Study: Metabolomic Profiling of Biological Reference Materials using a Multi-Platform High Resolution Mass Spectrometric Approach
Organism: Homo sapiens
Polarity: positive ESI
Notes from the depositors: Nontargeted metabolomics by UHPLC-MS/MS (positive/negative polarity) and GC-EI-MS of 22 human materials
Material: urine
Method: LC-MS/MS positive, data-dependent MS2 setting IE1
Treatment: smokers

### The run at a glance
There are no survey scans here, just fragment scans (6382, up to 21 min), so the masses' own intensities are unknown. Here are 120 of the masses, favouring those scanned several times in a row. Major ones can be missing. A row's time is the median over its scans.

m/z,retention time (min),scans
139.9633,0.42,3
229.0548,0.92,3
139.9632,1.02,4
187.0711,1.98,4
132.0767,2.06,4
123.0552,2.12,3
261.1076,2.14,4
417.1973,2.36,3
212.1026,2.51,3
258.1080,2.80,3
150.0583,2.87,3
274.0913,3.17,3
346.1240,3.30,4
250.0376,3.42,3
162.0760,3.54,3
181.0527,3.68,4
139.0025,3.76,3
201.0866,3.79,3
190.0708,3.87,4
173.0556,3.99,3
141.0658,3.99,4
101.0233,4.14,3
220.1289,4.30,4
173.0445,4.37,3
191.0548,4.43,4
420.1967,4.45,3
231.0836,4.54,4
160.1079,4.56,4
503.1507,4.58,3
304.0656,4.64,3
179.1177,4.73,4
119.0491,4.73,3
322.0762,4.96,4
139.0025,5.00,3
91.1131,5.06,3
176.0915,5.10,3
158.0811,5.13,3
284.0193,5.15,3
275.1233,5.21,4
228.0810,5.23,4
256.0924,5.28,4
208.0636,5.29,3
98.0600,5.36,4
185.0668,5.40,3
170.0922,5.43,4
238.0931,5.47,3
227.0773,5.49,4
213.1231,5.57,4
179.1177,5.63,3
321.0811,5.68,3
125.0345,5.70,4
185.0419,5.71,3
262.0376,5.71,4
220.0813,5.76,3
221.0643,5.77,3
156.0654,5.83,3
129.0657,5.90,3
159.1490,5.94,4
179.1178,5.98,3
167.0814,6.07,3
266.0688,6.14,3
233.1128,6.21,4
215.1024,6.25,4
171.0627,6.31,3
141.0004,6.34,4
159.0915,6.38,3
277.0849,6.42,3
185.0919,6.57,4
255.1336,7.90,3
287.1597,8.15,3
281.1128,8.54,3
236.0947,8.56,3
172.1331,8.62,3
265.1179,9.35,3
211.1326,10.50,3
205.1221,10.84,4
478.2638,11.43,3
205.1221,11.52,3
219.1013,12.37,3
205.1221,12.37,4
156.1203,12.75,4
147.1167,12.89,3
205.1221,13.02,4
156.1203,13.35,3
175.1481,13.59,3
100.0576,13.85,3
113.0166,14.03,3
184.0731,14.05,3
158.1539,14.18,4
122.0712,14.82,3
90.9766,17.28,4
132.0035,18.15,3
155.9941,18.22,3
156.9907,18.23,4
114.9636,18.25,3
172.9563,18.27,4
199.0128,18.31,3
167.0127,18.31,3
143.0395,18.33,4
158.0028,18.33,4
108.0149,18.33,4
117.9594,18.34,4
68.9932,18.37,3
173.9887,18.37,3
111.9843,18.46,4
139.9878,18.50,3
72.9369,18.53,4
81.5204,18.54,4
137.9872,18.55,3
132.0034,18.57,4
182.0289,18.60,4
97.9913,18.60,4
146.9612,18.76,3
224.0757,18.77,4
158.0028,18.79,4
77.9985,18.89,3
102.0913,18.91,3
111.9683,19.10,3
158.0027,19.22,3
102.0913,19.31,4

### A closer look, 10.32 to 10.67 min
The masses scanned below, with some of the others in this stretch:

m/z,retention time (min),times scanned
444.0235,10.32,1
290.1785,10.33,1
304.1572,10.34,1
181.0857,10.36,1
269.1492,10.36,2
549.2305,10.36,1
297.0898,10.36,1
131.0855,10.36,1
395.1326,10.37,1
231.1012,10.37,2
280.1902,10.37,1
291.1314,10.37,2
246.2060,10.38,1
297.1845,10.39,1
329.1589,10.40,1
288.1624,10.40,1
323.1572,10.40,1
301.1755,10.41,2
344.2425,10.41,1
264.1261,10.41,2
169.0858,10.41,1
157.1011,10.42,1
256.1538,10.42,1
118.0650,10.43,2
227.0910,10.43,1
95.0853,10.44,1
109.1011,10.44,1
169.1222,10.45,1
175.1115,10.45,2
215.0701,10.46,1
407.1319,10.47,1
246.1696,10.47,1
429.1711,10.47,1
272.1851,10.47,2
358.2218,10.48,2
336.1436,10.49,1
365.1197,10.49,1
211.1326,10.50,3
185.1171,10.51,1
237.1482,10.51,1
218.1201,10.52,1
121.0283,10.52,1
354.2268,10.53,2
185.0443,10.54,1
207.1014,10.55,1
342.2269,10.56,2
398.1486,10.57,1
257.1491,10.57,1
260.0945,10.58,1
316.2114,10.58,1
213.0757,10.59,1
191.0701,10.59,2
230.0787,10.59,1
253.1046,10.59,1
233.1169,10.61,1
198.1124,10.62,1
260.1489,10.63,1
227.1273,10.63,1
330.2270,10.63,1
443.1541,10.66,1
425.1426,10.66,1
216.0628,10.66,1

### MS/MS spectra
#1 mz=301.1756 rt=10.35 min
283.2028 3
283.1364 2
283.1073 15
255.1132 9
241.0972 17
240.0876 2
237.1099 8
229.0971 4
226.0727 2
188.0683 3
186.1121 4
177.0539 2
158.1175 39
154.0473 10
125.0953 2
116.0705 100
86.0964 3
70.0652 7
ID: C14H25N2O5+; most likely C14H24N2O5 as [M+H]+. No structure assigned.
Peak assignments: 70.0652 = C4H8N+ | 116.0705 = C5H10NO2+ | 158.1175 = C8H16NO2+ | 186.1121 = C9H16NO3+

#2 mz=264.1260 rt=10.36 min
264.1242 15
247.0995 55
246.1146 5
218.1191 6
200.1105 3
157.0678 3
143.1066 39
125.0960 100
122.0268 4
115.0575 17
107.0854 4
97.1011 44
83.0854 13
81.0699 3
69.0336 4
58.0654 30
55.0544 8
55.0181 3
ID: C11H22NO4S+; most likely C11H21NO4S as [M+H]+. No structure assigned. Class: Carboxylic acids and derivatives.
Peak assignments: 55.0544 = C4H7+ | 58.0654 = C3H8N+ | 83.0854 = C6H11+ | 97.1011 = C7H13+ | 107.0854 = C8H11+ | 115.0575 = C6H11S+ | 125.0960 = C8H13O+ | 143.1066 = C8H15O2+ | 247.0995 = C11H19O4S+ (loss of NH3) | 264.1242 = C11H22NO4S+ (precursor)
Possible structures for C11H21NO4S [M+H]+ (probability): CCCCCC(CC(=O)O)SCC(N)C(=O)O (in silico) 0.15 | 8-(2-amino-2-carboxyethyl)sulfanyloctanoic acid, NC(CSCCCCCCCC(=O)O)C(=O)O 0.04 | other 0.81

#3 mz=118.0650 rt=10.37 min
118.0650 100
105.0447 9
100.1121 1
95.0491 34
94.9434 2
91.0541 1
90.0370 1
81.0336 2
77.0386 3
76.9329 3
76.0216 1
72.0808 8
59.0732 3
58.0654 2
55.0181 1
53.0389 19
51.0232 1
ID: Composition C8H8N+; not identified further.

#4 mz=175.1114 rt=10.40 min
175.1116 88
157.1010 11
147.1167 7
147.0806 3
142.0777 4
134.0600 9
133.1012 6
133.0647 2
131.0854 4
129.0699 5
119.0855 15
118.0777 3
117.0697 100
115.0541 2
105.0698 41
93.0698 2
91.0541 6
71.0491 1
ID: Composition C12H15O+; not identified further.
Peak assignments: 91.0541 = C7H7+ (loss of C5H8O) | 105.0698 = C8H9+ (loss of C4H6O) | 117.0697 = C9H9+ (loss of C3H6O) | 119.0855 = C9H11+ (loss of C3H4O) | 129.0699 = C10H9+ (loss of C2H6O) | 131.0854 = C10H11+ (loss of C2H4O) | 133.1012 = C10H13+ (loss of C2H2O) | 147.1167 = C11H15+ (loss of CO) | 157.1010 = C12H13+ (loss of H2O) | 175.1116 = C12H15O+ (precursor)

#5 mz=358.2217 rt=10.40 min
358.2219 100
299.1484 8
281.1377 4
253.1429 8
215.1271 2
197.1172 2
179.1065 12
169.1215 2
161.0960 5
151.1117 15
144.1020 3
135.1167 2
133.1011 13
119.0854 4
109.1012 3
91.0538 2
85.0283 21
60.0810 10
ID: CAR 11:2;O2, C18H31NO6, [M+H]+; acylcarnitine by its class-specific fragments.
Peak assignments: 60.0810 = C3H10N+ | 85.0283 = C4H5O2+ | 91.0538 = C7H7+ | 109.1012 = C8H13+ | 119.0854 = C9H11+ | 133.1011 = C10H13+ | 135.1167 = C10H15+ | 144.1020 = C7H14NO2+ | 151.1117 = C10H15O+ | 161.0960 = C11H13O+ | 169.1215 = C10H17O2+ | 179.1065 = C11H15O2+ | 197.1172 = C11H17O3+ | 215.1271 = C11H19O4+ | 253.1429 = C14H21O4+ | 281.1377 = C15H21O5+ | 299.1484 = C15H23O6+ (loss of C3H9N) | 358.2219 = C18H32NO6+ (precursor)

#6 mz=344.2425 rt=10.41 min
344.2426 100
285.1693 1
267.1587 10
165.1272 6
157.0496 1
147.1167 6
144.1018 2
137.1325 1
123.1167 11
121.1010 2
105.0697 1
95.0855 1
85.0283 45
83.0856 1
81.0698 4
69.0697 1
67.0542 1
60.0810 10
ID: CAR 11:1;O, C18H33NO5, [M+H]+; acylcarnitine by its class-specific fragments. Only the carbons, unsaturation and extra oxygens of the chain are known.
Peak assignments: 60.0810 = C3H10N+ | 81.0698 = C6H9+ | 85.0283 = C4H5O2+ | 121.1010 = C9H13+ | 123.1167 = C9H15+ | 144.1018 = C7H14NO2+ | 147.1167 = C11H15+ | 165.1272 = C11H17O+ | 267.1587 = C15H23O4+ | 344.2426 = C18H34NO5+ (precursor)

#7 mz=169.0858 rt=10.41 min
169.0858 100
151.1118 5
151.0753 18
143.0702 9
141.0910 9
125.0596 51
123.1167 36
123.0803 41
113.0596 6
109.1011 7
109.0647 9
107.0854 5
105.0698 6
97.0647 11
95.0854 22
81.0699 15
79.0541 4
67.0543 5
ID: Composition C9H13O3+; not identified further.
Peak assignments: 67.0543 = C5H7+ | 79.0541 = C6H7+ (loss of C3H6O3) | 81.0699 = C6H9+ (loss of C3H4O3) | 95.0854 = C7H11+ (loss of C2H2O3) | 97.0647 = C6H9O+ (loss of C3H4O2) | 105.0698 = C8H9+ (loss of CH2O2 + H2O) | 107.0854 = C8H11+ (loss of CH2O3) | 109.0647 = C7H9O+ (loss of C2H4O2) | 113.0596 = C6H9O2+ (loss of C3H4O) | 123.0803 = C8H11O+ (loss of CH2O2) | 125.0596 = C7H9O2+ (loss of C2H4O) | 141.0910 = C8H13O2+ (loss of CO) | 143.0702 = C7H11O3+ (loss of C2H2) | 151.0753 = C9H11O2+ (loss of H2O) | 169.0858 = C9H13O3+ (precursor)

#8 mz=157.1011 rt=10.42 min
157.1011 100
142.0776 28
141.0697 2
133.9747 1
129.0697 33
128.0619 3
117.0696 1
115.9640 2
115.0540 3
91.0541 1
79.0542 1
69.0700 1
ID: Composition C12H13+; not identified further.
Peak assignments: 115.0540 = C9H7+ (loss of C3H6) | 129.0697 = C10H9+ (loss of C2H4) | 141.0697 = C11H9+ (loss of CH4) | 142.0776 = C11H10+• | 157.1011 = C12H13+ (precursor)

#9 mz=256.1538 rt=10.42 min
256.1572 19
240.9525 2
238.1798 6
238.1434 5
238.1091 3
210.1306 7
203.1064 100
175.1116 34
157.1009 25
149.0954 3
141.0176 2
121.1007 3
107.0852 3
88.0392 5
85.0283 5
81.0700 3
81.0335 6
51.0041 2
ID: C13H22NO4+; most likely C13H18O4 as [M+NH4]+. No structure assigned.
Peak assignments: 81.0335 = C5H5O+ | 85.0283 = C4H5O2+ | 157.1009 = C12H13+ | 175.1116 = C12H15O+ | 203.1064 = C13H15O2+ (loss of 2 H2O + NH3) | 238.1434 = C13H20NO3+ (loss of H2O) | 256.1572 = C13H22NO4+ (precursor)

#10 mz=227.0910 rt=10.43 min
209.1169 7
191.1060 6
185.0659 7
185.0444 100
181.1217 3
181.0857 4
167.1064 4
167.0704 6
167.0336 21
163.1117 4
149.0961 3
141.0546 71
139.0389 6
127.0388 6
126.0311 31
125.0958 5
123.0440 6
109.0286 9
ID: C11H15O5+; most likely C11H14O5 as [M+H]+. No structure assigned.
Peak assignments: 109.0286 = C6H5O2+ | 123.0440 = C7H7O2+ | 125.0958 = C8H13O+ | 126.0311 = C6H6O3+• | 127.0388 = C6H7O3+ | 139.0389 = C7H7O3+ (loss of C4H8O2) | 141.0546 = C7H9O3+ (loss of C4H6O2) | 167.0336 = C8H7O4+ (loss of C3H8O) | 167.0704 = C9H11O3+ (loss of C2H4O2) | 181.0857 = C10H13O3+ (loss of CH2O2) | 185.0444 = C8H9O5+ (loss of C3H6)

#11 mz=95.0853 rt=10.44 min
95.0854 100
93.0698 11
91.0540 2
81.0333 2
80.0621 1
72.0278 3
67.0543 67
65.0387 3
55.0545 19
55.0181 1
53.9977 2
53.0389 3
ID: Composition C7H11+; not identified further.
Peak assignments: 53.0389 = C4H5+ (loss of C3H6) | 55.0545 = C4H7+ (loss of C3H4) | 65.0387 = C5H5+ (loss of C2H6) | 67.0543 = C5H7+ (loss of C2H4) | 95.0854 = C7H11+ (precursor)

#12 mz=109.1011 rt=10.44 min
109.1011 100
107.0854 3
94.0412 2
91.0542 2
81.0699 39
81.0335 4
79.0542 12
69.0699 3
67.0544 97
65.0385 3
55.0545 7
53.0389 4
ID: Composition C8H13+; not identified further.
Peak assignments: 53.0389 = C4H5+ (loss of C4H8) | 55.0545 = C4H7+ (loss of C4H6) | 67.0544 = C5H7+ (loss of C3H6) | 79.0542 = C6H7+ (loss of C2H6) | 81.0699 = C6H9+ (loss of C2H4) | 109.1011 = C8H13+ (precursor)

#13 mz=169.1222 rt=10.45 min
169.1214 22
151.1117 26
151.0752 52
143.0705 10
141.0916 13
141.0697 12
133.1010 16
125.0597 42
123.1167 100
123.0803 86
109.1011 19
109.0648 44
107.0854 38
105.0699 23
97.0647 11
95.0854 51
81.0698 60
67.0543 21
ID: Composition C10H17O2+; not identified further. Possibly formed in the source.
Peak assignments: 67.0543 = C5H7+ | 81.0698 = C6H9+ (loss of C4H8O2) | 95.0854 = C7H11+ (loss of C3H6O2) | 97.0647 = C6H9O+ (loss of C4H8O) | 105.0699 = C8H9+ | 107.0854 = C8H11+ (loss of C2H6O2) | 109.0648 = C7H9O+ (loss of C3H8O) | 109.1011 = C8H13+ (loss of C2H4O2) | 123.0803 = C8H11O+ (loss of C2H6O) | 123.1167 = C9H15+ (loss of CH2O2) | 125.0597 = C7H9O2+ (loss of C3H8) | 133.1010 = C10H13+ (loss of 2 H2O) | 141.0916 = C8H13O2+ (loss of C2H4) | 151.1117 = C10H15O+ (loss of H2O) | 169.1214 = C10H17O2+ (precursor)

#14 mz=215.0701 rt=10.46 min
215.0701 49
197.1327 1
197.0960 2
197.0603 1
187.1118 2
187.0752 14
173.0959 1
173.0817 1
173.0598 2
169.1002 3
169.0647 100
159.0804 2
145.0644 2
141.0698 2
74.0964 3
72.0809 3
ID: Composition C13H11O3+; not identified further.
Peak assignments: 169.0647 = C12H9O+ (loss of CH2O2) | 187.0752 = C12H11O2+ (loss of CO) | 215.0701 = C13H11O3+ (precursor)

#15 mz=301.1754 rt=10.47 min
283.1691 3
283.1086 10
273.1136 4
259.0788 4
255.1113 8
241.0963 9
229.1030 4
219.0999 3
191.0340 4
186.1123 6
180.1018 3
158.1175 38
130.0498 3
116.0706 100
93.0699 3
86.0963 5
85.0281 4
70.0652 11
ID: C14H25N2O5+; most likely C14H24N2O5 as [M+H]+. No structure assigned. Class: Carboxylic acids and derivatives.
Peak assignments: 70.0652 = C4H8N+ | 86.0963 = C5H12N+ | 116.0706 = C5H10NO2+ | 158.1175 = C8H16NO2+ | 186.1123 = C9H16NO3+

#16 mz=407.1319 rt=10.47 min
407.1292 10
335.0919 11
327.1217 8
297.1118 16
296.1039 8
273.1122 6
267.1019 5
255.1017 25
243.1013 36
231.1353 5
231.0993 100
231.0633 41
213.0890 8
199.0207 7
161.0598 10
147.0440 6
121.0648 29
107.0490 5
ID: Neutral losses: C6H8O6 to 231.0993. By mass alone: 121.0648 C8H9O+. Formula candidates: C14H24N4O8P+ 0.17.

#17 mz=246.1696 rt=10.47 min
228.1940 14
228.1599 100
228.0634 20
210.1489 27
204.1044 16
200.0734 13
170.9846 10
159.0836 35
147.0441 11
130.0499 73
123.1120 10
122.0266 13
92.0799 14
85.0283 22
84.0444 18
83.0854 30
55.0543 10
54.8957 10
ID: Composition C12H24NO4+; not identified further.
Peak assignments: 55.0543 = C4H7+ | 83.0854 = C6H11+ | 84.0444 = C4H6NO+ | 85.0283 = C4H5O2+ | 130.0499 = C5H8NO3+ | 210.1489 = C12H20NO2+ (loss of 2 H2O) | 228.1599 = C12H22NO3+ (loss of H2O)

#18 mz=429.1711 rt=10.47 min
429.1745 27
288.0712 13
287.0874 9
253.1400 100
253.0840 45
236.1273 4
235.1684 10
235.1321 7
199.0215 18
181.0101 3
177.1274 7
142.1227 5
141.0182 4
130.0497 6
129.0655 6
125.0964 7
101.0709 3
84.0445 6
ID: Neutral losses: C6H8O6 to 253.1400. By mass alone: 142.1227 C8H16NO+, 130.0497 C5H8NO3+, 129.0655 C5H9N2O2+, 125.0964 C8H13O+, 84.0445 C4H6NO+.

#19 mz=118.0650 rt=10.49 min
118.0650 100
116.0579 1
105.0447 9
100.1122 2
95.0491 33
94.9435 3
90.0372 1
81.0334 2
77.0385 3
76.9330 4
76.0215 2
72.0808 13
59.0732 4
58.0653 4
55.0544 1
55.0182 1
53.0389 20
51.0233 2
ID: Composition C8H8N+; not identified further.

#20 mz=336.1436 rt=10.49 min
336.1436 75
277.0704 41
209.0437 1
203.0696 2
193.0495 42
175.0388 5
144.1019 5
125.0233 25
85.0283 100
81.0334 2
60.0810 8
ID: Composition C17H22NO6+; not identified further.
Peak assignments: 60.0810 = C3H10N+ | 85.0283 = C4H5O2+ | 125.0233 = C6H5O3+ | 144.1019 = C7H14NO2+ | 175.0388 = C10H7O3+ | 193.0495 = C10H9O4+ | 277.0704 = C14H13O6+ (loss of C3H9N) | 336.1436 = C17H22NO6+ (precursor)

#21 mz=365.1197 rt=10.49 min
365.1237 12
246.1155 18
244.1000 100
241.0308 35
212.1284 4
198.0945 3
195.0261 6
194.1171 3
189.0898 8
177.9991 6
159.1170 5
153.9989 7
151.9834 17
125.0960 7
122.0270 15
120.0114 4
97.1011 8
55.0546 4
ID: Formula candidates: C14H25N2O5S2+ 0.58. If right, neutral C14H24N2O5S2, [M+H]+. Under C14H25N2O5S2+: fragments: 246.1155 C11H20NO3S+, 244.1000 C11H18NO3S+, 241.0308 C6H13N2O4S2+, 212.1284 C11H18NO3+, 177.9991 C5H8NO2S2+, 159.1170 C12H15+, 153.9989 C3H8NO2S2+, 151.9834 C3H6NO2S2+, 125.0960 C8H13O+, 122.0270 C3H8NO2S+, 97.1011 C7H13+.

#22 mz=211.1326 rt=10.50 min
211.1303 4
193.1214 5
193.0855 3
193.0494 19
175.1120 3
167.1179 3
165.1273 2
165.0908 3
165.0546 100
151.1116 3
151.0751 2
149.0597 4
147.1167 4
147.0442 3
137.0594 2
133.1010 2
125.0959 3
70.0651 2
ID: Composition C12H19O3+; not identified further. Much of the strong signal is not assigned to this ion.

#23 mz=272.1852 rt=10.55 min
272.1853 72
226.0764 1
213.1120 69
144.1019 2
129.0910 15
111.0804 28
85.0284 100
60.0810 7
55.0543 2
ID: Level 3: CAR 7:1 | C14H25NO4 | [M+H]+.
Peak assignments: 60.0810 = C3H10N+ | 85.0284 = C4H5O2+ | 111.0804 = C7H11O+ | 129.0910 = C7H13O2+ | 213.1120 = C11H17O4+ (loss of C3H9N) | 272.1853 = C14H26NO4+ (precursor)

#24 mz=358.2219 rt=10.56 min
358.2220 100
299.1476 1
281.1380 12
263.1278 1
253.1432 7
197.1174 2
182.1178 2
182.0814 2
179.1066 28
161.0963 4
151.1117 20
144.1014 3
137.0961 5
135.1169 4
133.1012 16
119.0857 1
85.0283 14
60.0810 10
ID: Fragments are those of a acylcarnitine. Mass fits CAR 11:2;O2, C18H31NO6, as [M+H]+.
Peak assignments: 60.0810 = C3H10N+ | 85.0283 = C4H5O2+ | 119.0857 = C9H11+ | 133.1012 = C10H13+ | 135.1169 = C10H15+ | 137.0961 = C9H13O+ | 144.1014 = C7H14NO2+ | 151.1117 = C10H15O+ | 161.0963 = C11H13O+ | 179.1066 = C11H15O2+ | 182.0814 = C9H12NO3+ | 182.1178 = C10H16NO2+ | 197.1174 = C11H17O3+ | 253.1432 = C14H21O4+ | 281.1380 = C15H21O5+ | 358.2220 = C18H32NO6+ (precursor)

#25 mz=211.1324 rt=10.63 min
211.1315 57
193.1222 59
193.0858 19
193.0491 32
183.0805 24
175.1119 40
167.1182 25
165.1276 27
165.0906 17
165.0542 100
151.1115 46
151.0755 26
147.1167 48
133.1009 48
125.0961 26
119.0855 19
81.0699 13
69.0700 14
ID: Composition C12H19O3+; not identified further.
Peak assignments: 69.0700 = C5H9+ | 81.0699 = C6H9+ | 119.0855 = C9H11+ (loss of C3H8O3) | 125.0961 = C8H13O+ (loss of C4H6O2) | 133.1009 = C10H13+ (loss of C2H6O3) | 147.1167 = C11H15+ (loss of CH2O2 + H2O) | 151.0755 = C9H11O2+ (loss of C3H8O) | 151.1115 = C10H15O+ (loss of C2H4O2) | 165.0906 = C10H13O2+ (loss of C2H6O) | 165.1276 = C11H17O+ (loss of CH2O2) | 175.1119 = C12H15O+ (loss of 2 H2O) | 193.1222 = C12H17O2+ (loss of H2O) | 211.1315 = C12H19O3+ (precursor)
Possible structures for C12H18O3 [M+H]+ (probability): Jasmonic acid, CCC=CCC1C(=O)CCC1CC(=O)O 0.24 | other 0.76

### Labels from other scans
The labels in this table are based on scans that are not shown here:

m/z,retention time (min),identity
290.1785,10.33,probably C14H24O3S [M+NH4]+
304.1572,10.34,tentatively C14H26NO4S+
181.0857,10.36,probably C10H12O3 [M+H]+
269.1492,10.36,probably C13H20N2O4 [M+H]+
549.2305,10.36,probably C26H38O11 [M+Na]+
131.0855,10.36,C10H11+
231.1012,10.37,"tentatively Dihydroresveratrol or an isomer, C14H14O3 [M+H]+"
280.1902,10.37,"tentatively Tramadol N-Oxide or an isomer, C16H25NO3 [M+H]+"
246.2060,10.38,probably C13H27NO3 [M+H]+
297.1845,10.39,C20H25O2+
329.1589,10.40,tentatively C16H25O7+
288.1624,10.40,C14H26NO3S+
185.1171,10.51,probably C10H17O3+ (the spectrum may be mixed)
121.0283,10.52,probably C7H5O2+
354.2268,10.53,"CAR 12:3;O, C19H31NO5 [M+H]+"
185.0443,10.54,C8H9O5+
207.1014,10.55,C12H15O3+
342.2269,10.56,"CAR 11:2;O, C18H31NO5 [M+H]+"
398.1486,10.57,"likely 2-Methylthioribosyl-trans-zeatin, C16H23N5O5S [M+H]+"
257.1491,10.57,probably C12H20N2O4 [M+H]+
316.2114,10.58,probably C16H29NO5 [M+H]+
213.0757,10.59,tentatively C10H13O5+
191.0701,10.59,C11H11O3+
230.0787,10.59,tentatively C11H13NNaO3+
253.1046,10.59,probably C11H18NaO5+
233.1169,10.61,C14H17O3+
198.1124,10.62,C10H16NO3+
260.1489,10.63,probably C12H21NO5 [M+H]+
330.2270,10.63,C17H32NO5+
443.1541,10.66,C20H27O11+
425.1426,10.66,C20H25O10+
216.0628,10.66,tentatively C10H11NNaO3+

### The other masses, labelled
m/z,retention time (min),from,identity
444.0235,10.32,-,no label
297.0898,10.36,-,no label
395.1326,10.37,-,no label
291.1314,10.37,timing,probably [M+Na]+ of the molecule that gives 269.1492 (C13H20N2O4)
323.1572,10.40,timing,probably [M+Na]+ of the molecule that gives 301.1755 (C14H24N2O5)
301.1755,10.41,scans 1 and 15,probably C14H24N2O5 [M+H]+
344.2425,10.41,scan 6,"CAR 11:1;O, C18H33NO5 [M+H]+"
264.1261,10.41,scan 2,probably C11H21NO4S [M+H]+
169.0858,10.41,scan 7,C9H13O3+
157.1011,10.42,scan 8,C12H13+
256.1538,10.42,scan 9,probably C13H18O4 [M+NH4]+
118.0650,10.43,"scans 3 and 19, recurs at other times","probably C8H8N+ (perhaps background, or a peak's tail)"
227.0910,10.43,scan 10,probably C11H14O5 [M+H]+
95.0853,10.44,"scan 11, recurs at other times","C7H11+ (perhaps background, or a peak's tail)"
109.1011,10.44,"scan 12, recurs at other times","C8H13+ (perhaps background, or a peak's tail)"
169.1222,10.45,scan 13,C10H17O2+
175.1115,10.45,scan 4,C12H15O+
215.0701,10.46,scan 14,C13H11O3+
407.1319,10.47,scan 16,no label
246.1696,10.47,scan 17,C12H24NO4+
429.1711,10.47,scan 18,no label
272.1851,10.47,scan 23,"CAR 7:1, C14H25NO4 [M+H]+"
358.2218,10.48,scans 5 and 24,"CAR 11:2;O2, C18H31NO6 [M+H]+"
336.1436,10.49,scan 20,C17H22NO6+
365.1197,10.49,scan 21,no label
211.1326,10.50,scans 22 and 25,probably C12H19O3+ (the spectrum may be mixed)
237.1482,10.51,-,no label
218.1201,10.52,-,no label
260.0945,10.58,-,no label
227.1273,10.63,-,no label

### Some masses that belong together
- At 10.36 min, 2 masses probably come from one molecule, C13H20N2O4: 269.1492 [M+H]+ and 291.1314 [M+Na]+.
- At 10.41 min, 2 masses probably come from one molecule, C14H24N2O5: 301.1755 [M+H]+ and 323.1572 [M+Na]+.